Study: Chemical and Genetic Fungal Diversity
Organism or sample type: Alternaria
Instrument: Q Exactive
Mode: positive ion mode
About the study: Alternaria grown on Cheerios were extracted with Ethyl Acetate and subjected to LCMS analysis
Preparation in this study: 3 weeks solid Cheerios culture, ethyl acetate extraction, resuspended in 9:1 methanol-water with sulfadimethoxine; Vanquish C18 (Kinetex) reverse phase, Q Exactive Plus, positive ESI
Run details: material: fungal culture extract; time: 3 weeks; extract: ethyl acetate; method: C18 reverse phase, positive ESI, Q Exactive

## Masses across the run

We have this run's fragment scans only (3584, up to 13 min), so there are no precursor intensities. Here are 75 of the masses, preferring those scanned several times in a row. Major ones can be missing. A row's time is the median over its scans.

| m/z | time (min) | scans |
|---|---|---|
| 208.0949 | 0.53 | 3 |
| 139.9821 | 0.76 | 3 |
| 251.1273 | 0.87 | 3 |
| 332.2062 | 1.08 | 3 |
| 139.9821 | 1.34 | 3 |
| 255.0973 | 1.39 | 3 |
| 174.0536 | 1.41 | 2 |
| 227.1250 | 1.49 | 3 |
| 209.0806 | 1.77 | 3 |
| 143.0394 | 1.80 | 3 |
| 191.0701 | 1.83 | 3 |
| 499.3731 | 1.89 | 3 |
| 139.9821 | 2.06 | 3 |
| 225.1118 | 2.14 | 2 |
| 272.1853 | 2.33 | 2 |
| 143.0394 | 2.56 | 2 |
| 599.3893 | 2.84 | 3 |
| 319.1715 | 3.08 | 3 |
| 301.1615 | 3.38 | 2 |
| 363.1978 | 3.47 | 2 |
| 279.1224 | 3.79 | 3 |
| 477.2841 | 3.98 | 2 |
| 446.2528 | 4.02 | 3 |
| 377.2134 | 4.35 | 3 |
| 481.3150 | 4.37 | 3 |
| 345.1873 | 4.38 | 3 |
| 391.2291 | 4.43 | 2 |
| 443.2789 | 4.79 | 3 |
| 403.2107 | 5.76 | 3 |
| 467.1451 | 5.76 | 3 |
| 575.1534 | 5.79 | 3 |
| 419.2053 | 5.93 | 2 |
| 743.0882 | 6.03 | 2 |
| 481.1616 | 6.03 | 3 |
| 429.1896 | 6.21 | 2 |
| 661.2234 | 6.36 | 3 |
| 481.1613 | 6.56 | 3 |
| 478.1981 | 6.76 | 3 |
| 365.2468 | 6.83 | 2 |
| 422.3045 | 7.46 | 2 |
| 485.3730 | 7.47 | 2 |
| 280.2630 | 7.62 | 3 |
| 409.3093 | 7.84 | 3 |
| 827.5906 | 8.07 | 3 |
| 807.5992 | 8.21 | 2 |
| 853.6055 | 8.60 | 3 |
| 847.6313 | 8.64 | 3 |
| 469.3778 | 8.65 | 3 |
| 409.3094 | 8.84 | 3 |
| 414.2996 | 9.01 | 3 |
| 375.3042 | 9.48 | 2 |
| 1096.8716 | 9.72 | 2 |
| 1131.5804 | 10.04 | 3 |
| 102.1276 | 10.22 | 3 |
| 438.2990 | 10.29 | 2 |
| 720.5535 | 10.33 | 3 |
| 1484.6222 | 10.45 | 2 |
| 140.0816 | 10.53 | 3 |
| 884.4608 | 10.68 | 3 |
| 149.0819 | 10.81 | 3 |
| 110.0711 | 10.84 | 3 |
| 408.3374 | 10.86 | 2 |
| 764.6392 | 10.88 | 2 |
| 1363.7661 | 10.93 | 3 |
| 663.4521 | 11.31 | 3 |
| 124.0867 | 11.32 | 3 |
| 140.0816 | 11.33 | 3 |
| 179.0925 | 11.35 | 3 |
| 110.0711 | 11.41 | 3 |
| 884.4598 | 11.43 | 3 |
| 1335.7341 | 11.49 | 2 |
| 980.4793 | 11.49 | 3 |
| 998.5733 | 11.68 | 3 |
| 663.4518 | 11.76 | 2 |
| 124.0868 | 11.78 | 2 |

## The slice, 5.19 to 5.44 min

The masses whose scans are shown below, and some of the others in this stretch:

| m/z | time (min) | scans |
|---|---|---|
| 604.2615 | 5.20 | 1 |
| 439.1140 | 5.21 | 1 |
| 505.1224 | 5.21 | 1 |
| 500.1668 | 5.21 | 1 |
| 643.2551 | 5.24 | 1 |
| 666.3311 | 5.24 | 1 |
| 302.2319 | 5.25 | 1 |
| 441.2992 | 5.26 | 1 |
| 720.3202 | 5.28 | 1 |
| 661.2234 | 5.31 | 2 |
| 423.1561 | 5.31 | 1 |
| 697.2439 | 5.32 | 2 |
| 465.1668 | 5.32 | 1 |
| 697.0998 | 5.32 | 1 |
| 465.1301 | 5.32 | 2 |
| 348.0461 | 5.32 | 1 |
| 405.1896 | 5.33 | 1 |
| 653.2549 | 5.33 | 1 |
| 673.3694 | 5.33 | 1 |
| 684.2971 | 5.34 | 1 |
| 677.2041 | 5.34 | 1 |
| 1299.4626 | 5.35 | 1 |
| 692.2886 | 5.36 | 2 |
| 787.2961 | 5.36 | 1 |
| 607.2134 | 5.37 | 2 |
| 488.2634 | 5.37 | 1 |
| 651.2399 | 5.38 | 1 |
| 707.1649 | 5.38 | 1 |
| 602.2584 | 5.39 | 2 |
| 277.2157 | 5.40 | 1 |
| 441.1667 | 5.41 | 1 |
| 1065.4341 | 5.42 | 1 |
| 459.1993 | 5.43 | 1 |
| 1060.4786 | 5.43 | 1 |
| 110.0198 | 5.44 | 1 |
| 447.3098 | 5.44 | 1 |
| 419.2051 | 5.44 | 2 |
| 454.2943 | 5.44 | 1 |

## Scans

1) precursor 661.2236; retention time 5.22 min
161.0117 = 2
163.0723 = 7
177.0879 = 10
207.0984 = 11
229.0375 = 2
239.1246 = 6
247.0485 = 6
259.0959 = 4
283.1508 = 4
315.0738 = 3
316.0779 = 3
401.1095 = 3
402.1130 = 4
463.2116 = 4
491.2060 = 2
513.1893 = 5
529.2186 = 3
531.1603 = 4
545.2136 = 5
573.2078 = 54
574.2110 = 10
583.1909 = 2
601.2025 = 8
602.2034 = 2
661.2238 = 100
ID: [M+Na]+ of C34H38O12, probably CC(=O)OC1(C)C(=O)C2=COC3(C=C2C(=C2C(=O)C(C)(OC(C)=O)C(=O)C4=COC5(CCCC(C)O5)CC42)C1=O)CCCC(C)O3. (p = 0.74).
Peak assignments:
  661.2238 precursor
  601.2025 C32H34NaO10+ (loss of C2H4O2)
  583.1909 C32H32NaO9+ (loss of C2H6O3)
  573.2078 C31H34NaO9+ (loss of C3H4O3)
  545.2136 C30H34NaO8+ (loss of C4H4O4)
  531.1603 C28H28NaO9+ (loss of C6H10O3)
  529.2186 C30H34NaO7+ (loss of C4H4O5)
  491.2060 C29H31O7+ (loss of C5H7NaO5)
  463.2116 C28H31O6+ (loss of C6H7NaO6)
  283.1508 C13H24NaO5+
  259.0959 C15H15O4+
  239.1246 C11H20NaO4+
  207.0984 C10H16NaO3+
  177.0879 C9H14NaO2+
  163.0723 C8H12NaO2+
Ranked candidates for C34H38O12 [M+Na]+:
  74% CC(=O)OC1(C)C(=O)C2=COC3(C=C2C(=C2C(=O)C(C)(OC(C)=O)C(=O)C4=COC5(CCCC(C)O5)CC42)C1=O)CCCC(C)O3
  26% other

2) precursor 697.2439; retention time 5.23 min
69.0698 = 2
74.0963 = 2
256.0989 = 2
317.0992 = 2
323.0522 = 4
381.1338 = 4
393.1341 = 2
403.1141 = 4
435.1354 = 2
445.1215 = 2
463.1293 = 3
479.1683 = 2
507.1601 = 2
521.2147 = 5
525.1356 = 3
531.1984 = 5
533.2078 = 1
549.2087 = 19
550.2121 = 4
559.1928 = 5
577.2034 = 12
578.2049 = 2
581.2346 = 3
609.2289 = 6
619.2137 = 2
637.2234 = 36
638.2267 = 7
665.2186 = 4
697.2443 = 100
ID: Likely formula C34H42O14 ([M+Na]+, ion C34H42NaO14+). (p = 0.78).
Peak assignments:
  697.2443 precursor
  665.2186 C33H38NaO13+ (loss of CH4O)
  637.2234 C32H38NaO12+ (loss of C2H4O2)
  619.2137 C32H36NaO11+ (loss of C2H6O3)
  609.2289 C31H38NaO11+ (loss of C3H4O3)
  581.2346 C30H38NaO10+ (loss of C4H4O4)
  577.2034 C30H34NaO10+ (loss of C4H8O4)
  559.1928 C30H32NaO9+ (loss of C4H10O5)
  525.1356 C25H26NaO11+ (loss of C9H16O3)
  521.2147 C28H34NaO8+ (loss of C6H8O6)
  507.1601 C26H28NaO9+ (loss of C8H14O5)
  403.1141 C22H20NaO6+
  393.1341 C23H21O6+
  381.1338 C22H21O6+
  323.0522 C16H12NaO6+
  317.0992 C15H18NaO6+
  69.0698 C5H9+

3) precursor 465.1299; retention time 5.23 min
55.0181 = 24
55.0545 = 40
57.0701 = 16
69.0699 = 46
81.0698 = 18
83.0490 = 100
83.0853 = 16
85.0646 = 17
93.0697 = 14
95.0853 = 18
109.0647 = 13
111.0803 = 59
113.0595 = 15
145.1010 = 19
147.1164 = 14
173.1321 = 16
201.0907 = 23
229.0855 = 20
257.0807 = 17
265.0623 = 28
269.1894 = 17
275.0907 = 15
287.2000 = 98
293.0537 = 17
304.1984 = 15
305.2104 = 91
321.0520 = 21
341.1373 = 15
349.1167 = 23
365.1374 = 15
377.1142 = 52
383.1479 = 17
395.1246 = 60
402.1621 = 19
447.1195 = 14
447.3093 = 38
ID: Neutral losses: H2O to 447.1195. Low-mass fragments fit 173.1321 C13H17+, 147.1164 C11H15+, 145.1010 C11H13+, 113.0595 C6H9O2+, 111.0803 C7H11O+, 109.0647 C7H9O+, 95.0853 C7H11+, 93.0697 C7H9+, 85.0646 C5H9O+, 83.0853 C6H11+, 83.0490 C5H7O+, 81.0698 C6H9+, 69.0699 C5H9+, 57.0701 C4H9+, 55.0545 C4H7+, 55.0181 C3H3O+. No formula scored well. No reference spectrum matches.

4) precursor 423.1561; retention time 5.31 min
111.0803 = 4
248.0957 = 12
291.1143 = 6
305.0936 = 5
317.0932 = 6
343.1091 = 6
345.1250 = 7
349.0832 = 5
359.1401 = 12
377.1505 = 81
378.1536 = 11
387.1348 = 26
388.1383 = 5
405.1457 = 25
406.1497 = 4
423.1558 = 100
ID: Likely formula C22H27ClO6 ([M+H]+, ion C22H28ClO6+). (p = 0.95).
Peak assignments:
  423.1558 precursor
  405.1457 C22H26ClO5+ (loss of H2O)
  387.1348 C22H24ClO4+ (loss of 2 H2O)
  377.1505 C21H26ClO4+ (loss of CH2O2)
  359.1401 C21H24ClO3+ (loss of CH2O2 + H2O)
  349.0832 C18H18ClO5+ (loss of C4H10O)
  345.1250 C20H22ClO3+ (loss of C2H6O3)
  343.1091 C20H20ClO3+
  317.0932 C18H18ClO3+ (loss of C4H10O3)
  305.0936 C17H18ClO3+ (loss of C5H10O3)
  291.1143 C17H20ClO2+ (loss of C5H8O4)
  248.0957 C15H17ClO+•
  111.0803 C7H11O+

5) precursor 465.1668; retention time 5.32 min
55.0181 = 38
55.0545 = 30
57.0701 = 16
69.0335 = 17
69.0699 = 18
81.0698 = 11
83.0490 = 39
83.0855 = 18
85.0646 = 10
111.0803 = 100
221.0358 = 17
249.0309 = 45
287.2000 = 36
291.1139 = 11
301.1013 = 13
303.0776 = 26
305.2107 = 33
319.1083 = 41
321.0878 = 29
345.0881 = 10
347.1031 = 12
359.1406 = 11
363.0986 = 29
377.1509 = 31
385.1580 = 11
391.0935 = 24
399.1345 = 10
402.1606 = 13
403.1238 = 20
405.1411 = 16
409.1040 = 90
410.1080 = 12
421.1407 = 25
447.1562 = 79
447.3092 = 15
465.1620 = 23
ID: Likely formula C24H29ClO7 ([M+H]+, ion C24H30ClO7+). (p = 0.98).
Peak assignments:
  465.1620 precursor
  447.1562 C24H28ClO6+ (loss of H2O)
  421.1407 C22H26ClO6+ (loss of C2H4O)
  409.1040 C20H22ClO7+ (loss of C4H8)
  399.1345 C23H24ClO4+
  391.0935 C20H20ClO6+ (loss of C4H10O)
  377.1509 C21H26ClO4+ (loss of C3H4O3)
  363.0986 C19H20ClO5+ (loss of C5H10O2)
  359.1406 C21H24ClO3+ (loss of C3H6O4)
  347.1031 C19H20ClO4+ (loss of C5H10O3)
  345.0881 C19H18ClO4+ (loss of C5H12O3)
  321.0878 C17H18ClO4+ (loss of C7H12O3)
  319.1083 C18H20ClO3+ (loss of C6H10O4)
  303.0776 C17H16ClO3+ (loss of C7H14O4)
  291.1139 C17H20ClO2+ (loss of C7H10O5)
  287.2000 C19H27O2+ (loss of C5H3ClO5)
  249.0309 C13H10ClO3+
  221.0358 C12H10ClO2+
  111.0803 C7H11O+
  85.0646 C5H9O+
  83.0855 C6H11+
  83.0490 C5H7O+
  81.0698 C6H9+
  69.0699 C5H9+
  69.0335 C4H5O+
  57.0701 C4H9+
  55.0545 C4H7+
  55.0181 C3H3O+

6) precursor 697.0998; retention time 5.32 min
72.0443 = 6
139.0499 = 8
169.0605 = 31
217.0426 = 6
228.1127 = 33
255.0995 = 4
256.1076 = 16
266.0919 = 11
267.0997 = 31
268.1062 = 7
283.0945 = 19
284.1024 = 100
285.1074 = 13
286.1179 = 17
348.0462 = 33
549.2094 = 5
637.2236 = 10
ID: Tentative: Chaetocin (C30H28N6O6S4, [M+H]+), CN1C(=O)C23CC4(C56CC78SSC(CO)(C(=O)N7C5Nc5ccccc56)N(C)C8=O)c5ccccc5NC4N2C(=O)C1(CO)SS3, or a close isomer. Compound class: Organoheterocyclic compounds / Indoles and derivatives.

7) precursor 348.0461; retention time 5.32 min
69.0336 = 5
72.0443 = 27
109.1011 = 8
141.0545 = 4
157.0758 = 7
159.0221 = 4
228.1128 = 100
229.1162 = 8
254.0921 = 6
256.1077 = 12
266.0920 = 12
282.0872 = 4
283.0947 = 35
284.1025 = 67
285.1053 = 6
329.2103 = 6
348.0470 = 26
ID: Tentative composition C15H14N3O3S2+. (p = 0.51).
Peak assignments:
  348.0470 precursor
  284.1025 C15H14N3O3+ (loss of S2)
  283.0947 C15H13N3O3+•
  282.0872 C15H12N3O3+ (loss of H2S2)
  266.0920 C15H12N3O2+ (loss of H2OS2)
  256.1077 C14H14N3O2+ (loss of COS2)
  254.0921 C14H12N3O2+ (loss of CH2OS2)
  228.1128 C13H14N3O+ (loss of C2O2S2)
  157.0758 C10H9N2+ (loss of C5H5NO3S2)
  141.0545 C7H9O3+
  72.0443 C3H6NO+
  69.0336 C4H5O+

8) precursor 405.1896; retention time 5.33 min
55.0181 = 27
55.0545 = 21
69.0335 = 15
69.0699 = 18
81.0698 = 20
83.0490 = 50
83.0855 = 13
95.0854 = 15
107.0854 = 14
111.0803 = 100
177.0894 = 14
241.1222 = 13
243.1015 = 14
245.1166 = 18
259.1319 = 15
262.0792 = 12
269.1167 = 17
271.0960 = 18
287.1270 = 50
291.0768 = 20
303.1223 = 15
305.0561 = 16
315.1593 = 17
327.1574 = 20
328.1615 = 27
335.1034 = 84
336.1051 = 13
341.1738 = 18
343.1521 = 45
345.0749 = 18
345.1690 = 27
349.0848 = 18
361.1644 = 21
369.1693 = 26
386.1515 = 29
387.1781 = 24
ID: Likely formula C22H28O7 ([M+H]+, ion C22H29O7+). (p = 0.92).
Peak assignments:
  387.1781 C22H27O6+ (loss of H2O)
  369.1693 C22H25O5+ (loss of 2 H2O)
  361.1644 C20H25O6+ (loss of C2H4O)
  345.1690 C20H25O5+ (loss of C2H4O2)
  343.1521 C20H23O5+ (loss of C2H6O2)
  341.1738 C21H25O4+ (loss of CH2O2 + H2O)
  327.1574 C20H23O4+ (loss of C2H6O3)
  315.1593 C19H23O4+ (loss of C3H6O3)
  303.1223 C17H19O5+ (loss of C5H10O2)
  287.1270 C17H19O4+ (loss of C5H10O3)
  271.0960 C16H15O4+ (loss of C6H14O3)
  269.1167 C17H17O3+ (loss of C5H12O4)
  259.1319 C16H19O3+ (loss of C6H10O4)
  245.1166 C15H17O3+ (loss of C7H12O4)
  243.1015 C15H15O3+ (loss of C7H14O4)
  241.1222 C16H17O2+ (loss of C6H12O5)
  111.0803 C7H11O+
  107.0854 C8H11+
  95.0854 C7H11+
  83.0855 C6H11+
  83.0490 C5H7O+
  81.0698 C6H9+
  69.0699 C5H9+
  69.0335 C4H5O+
  55.0545 C4H7+
  55.0181 C3H3O+

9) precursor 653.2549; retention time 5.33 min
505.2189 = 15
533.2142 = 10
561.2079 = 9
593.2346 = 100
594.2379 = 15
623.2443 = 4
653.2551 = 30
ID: Likely formula C33H42O12 ([M+Na]+, ion C33H42NaO12+). (p = 0.96).
Peak assignments:
  653.2551 precursor
  623.2443 C32H40NaO11+ (loss of CH2O)
  593.2346 C31H38NaO10+ (loss of C2H4O2)
  561.2079 C30H34NaO9+ (loss of C3H8O3)
  505.2189 C28H34NaO7+ (loss of C5H8O5)

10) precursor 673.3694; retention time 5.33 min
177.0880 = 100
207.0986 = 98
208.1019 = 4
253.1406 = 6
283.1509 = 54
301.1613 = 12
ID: Candidate ion formulas, none certain: C39H54NaO8+ 0.36. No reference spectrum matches.

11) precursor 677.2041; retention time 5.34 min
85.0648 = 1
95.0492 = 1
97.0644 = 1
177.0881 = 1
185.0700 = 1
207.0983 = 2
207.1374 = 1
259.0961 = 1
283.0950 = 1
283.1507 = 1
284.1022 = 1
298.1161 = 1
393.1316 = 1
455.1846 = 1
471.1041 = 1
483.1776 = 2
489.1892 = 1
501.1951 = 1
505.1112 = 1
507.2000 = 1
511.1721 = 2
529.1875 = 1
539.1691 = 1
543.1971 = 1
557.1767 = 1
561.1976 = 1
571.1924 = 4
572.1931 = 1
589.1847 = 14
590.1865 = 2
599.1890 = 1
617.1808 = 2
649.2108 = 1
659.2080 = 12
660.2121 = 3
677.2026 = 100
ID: Low-mass fragments fit 97.0644 C6H9O+, 95.0492 C6H7O+. No formula scored well. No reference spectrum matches.

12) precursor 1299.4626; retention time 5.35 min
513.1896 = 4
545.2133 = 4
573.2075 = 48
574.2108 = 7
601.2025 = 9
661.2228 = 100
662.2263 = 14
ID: Appears at about the same time as scan 1, and together they fit one molecule, C34H38O12, as [M+Na]+ there and [2M+Na]+ here. So this ion is probably C68H76NaO24+.

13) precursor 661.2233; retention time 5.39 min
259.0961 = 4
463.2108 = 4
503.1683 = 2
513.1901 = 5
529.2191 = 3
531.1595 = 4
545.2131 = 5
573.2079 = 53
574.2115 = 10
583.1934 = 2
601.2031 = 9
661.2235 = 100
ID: [M+Na]+ of C34H38O12, probably CC(=O)OC1(C)C(=O)C2=COC3(C=C2C(=C2C(=O)C(C)(OC(C)=O)C(=O)C4=COC5(CCCC(C)O5)CC42)C1=O)CCCC(C)O3. (p = 0.77).
Peak assignments:
  661.2235 precursor
  601.2031 C32H34NaO10+ (loss of C2H4O2)
  573.2079 C31H34NaO9+ (loss of C3H4O3)
  545.2131 C30H34NaO8+ (loss of C4H4O4)
  531.1595 C28H28NaO9+ (loss of C6H10O3)
  513.1901 C31H29O7+
  463.2108 C28H31O6+ (loss of C6H7NaO6)
  259.0961 C15H15O4+
Ranked candidates for C34H38O12 [M+Na]+:
  77% CC(=O)OC1(C)C(=O)C2=COC3(C=C2C(=C2C(=O)C(C)(OC(C)=O)C(=O)C4=COC5(CCCC(C)O5)CC42)C1=O)CCCC(C)O3
  23% other

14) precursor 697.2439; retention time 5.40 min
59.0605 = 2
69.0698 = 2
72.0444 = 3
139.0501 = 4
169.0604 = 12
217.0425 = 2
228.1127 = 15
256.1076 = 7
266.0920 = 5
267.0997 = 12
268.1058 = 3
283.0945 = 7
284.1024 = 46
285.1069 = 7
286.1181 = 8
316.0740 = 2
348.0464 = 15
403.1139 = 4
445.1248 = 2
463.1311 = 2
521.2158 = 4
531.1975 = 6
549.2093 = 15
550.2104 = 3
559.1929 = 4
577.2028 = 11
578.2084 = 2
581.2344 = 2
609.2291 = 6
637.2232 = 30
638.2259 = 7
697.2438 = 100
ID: Tentative composition C34H42NaO14+. This scan alone may not settle the call. (p = 0.72).
Peak assignments:
  697.2438 precursor
  637.2232 C32H38NaO12+ (loss of C2H4O2)
  609.2291 C31H38NaO11+ (loss of C3H4O3)
  581.2344 C30H38NaO10+ (loss of C4H4O4)
  577.2028 C30H34NaO10+ (loss of C4H8O4)
  559.1929 C30H32NaO9+ (loss of C4H10O5)
  531.1975 C29H32NaO8+ (loss of C5H10O6)
  445.1248 C24H22NaO7+
  403.1139 C22H20NaO6+
  348.0464 C16H12O9+•
  286.1181 C15H19NaO4+•
  284.1024 C15H17NaO4+•
  283.0945 C15H16NaO4+
  267.0997 C15H16NaO3+
  266.0920 C15H15NaO3+•
  256.1076 C14H17NaO3+•
  228.1127 C13H17NaO2+•
  69.0698 C5H9+

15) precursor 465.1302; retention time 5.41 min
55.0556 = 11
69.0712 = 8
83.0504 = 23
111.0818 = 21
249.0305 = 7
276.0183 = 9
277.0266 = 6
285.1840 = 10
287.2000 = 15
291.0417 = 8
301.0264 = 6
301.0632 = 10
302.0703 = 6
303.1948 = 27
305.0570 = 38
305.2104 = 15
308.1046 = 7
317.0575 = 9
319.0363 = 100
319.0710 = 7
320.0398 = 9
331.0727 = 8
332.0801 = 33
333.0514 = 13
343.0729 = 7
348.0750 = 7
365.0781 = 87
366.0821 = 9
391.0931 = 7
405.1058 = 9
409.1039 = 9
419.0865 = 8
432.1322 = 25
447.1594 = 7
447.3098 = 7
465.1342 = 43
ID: Tentative composition C29H21O6+. Possibly formed in the source.

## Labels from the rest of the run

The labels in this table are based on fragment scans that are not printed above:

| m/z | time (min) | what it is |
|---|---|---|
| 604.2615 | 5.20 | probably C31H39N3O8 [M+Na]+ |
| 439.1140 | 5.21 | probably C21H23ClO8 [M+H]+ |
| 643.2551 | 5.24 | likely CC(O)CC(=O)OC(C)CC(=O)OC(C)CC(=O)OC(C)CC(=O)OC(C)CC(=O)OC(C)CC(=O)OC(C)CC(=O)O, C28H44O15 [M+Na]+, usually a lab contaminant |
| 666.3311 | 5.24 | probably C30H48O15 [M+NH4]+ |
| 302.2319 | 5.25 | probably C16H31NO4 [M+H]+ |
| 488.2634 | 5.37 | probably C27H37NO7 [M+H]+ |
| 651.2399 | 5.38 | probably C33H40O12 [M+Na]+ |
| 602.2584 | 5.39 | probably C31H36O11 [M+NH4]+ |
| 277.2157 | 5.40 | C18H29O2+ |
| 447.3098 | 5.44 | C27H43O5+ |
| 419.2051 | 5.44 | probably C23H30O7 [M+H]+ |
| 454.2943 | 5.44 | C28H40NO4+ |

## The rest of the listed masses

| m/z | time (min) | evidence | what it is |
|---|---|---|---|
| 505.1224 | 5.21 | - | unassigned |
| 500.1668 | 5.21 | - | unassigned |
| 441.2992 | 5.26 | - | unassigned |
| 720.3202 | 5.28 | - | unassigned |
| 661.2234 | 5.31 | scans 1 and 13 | likely CC(=O)OC1(C)C(=O)C2=COC3(C=C2C(=C2C(=O)C(C)(OC(C)=O)C(=O)C4=COC5(CCCC(C)O5)CC42)C1=O)CCCC(C)O3, C34H38O12 [M+Na]+ |
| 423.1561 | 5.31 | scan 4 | probably C22H27ClO6 [M+H]+ |
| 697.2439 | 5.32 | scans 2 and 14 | probably C34H42O14 [M+Na]+ |
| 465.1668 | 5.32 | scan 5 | probably C24H29ClO7 [M+H]+ |
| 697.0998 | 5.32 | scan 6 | tentatively Chaetocin or an isomer, C30H28N6O6S4 [M+H]+ |
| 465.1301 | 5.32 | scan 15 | tentatively C29H21O6+ |
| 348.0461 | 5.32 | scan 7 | tentatively C15H14N3O3S2+ |
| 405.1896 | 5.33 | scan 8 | probably C22H28O7 [M+H]+ |
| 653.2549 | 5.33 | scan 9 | probably C33H42O12 [M+Na]+ |
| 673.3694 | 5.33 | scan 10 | unassigned |
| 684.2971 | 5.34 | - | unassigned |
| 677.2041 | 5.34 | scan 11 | unassigned |
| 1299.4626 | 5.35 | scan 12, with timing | probably [2M+Na]+ of the molecule that gives 661.2234 (C34H38O12) |
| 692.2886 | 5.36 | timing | probably [M+NH4]+ of the molecule that gives 697.2439 (C34H42O14) |
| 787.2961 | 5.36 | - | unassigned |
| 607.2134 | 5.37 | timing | probably [M+Na]+ of the molecule that gives 602.2584 (C31H36O11) |
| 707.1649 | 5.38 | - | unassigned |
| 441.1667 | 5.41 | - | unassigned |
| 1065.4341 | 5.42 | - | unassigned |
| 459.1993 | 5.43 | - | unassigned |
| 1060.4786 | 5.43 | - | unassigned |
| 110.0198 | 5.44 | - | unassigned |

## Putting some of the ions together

- At 5.31 min, 2 masses probably come from one molecule, likely CC(=O)OC1(C)C(=O)C2=COC3(C=C2C(=C2C(=O)C(C)(OC(C)=O)C(=O)C4=COC5(CCCC(C)O5)CC42)C1=O)CCCC(C)O3 (C34H38O12): 661.2234 [M+Na]+ and 1299.4626 [2M+Na]+.
- At 5.32 min, 2 masses probably come from one molecule, C34H42O14: 697.2439 [M+Na]+ and 692.2886 [M+NH4]+.
- At 5.39 min, 2 masses probably come from one molecule, C31H36O11: 602.2584 [M+NH4]+ and 607.2134 [M+Na]+.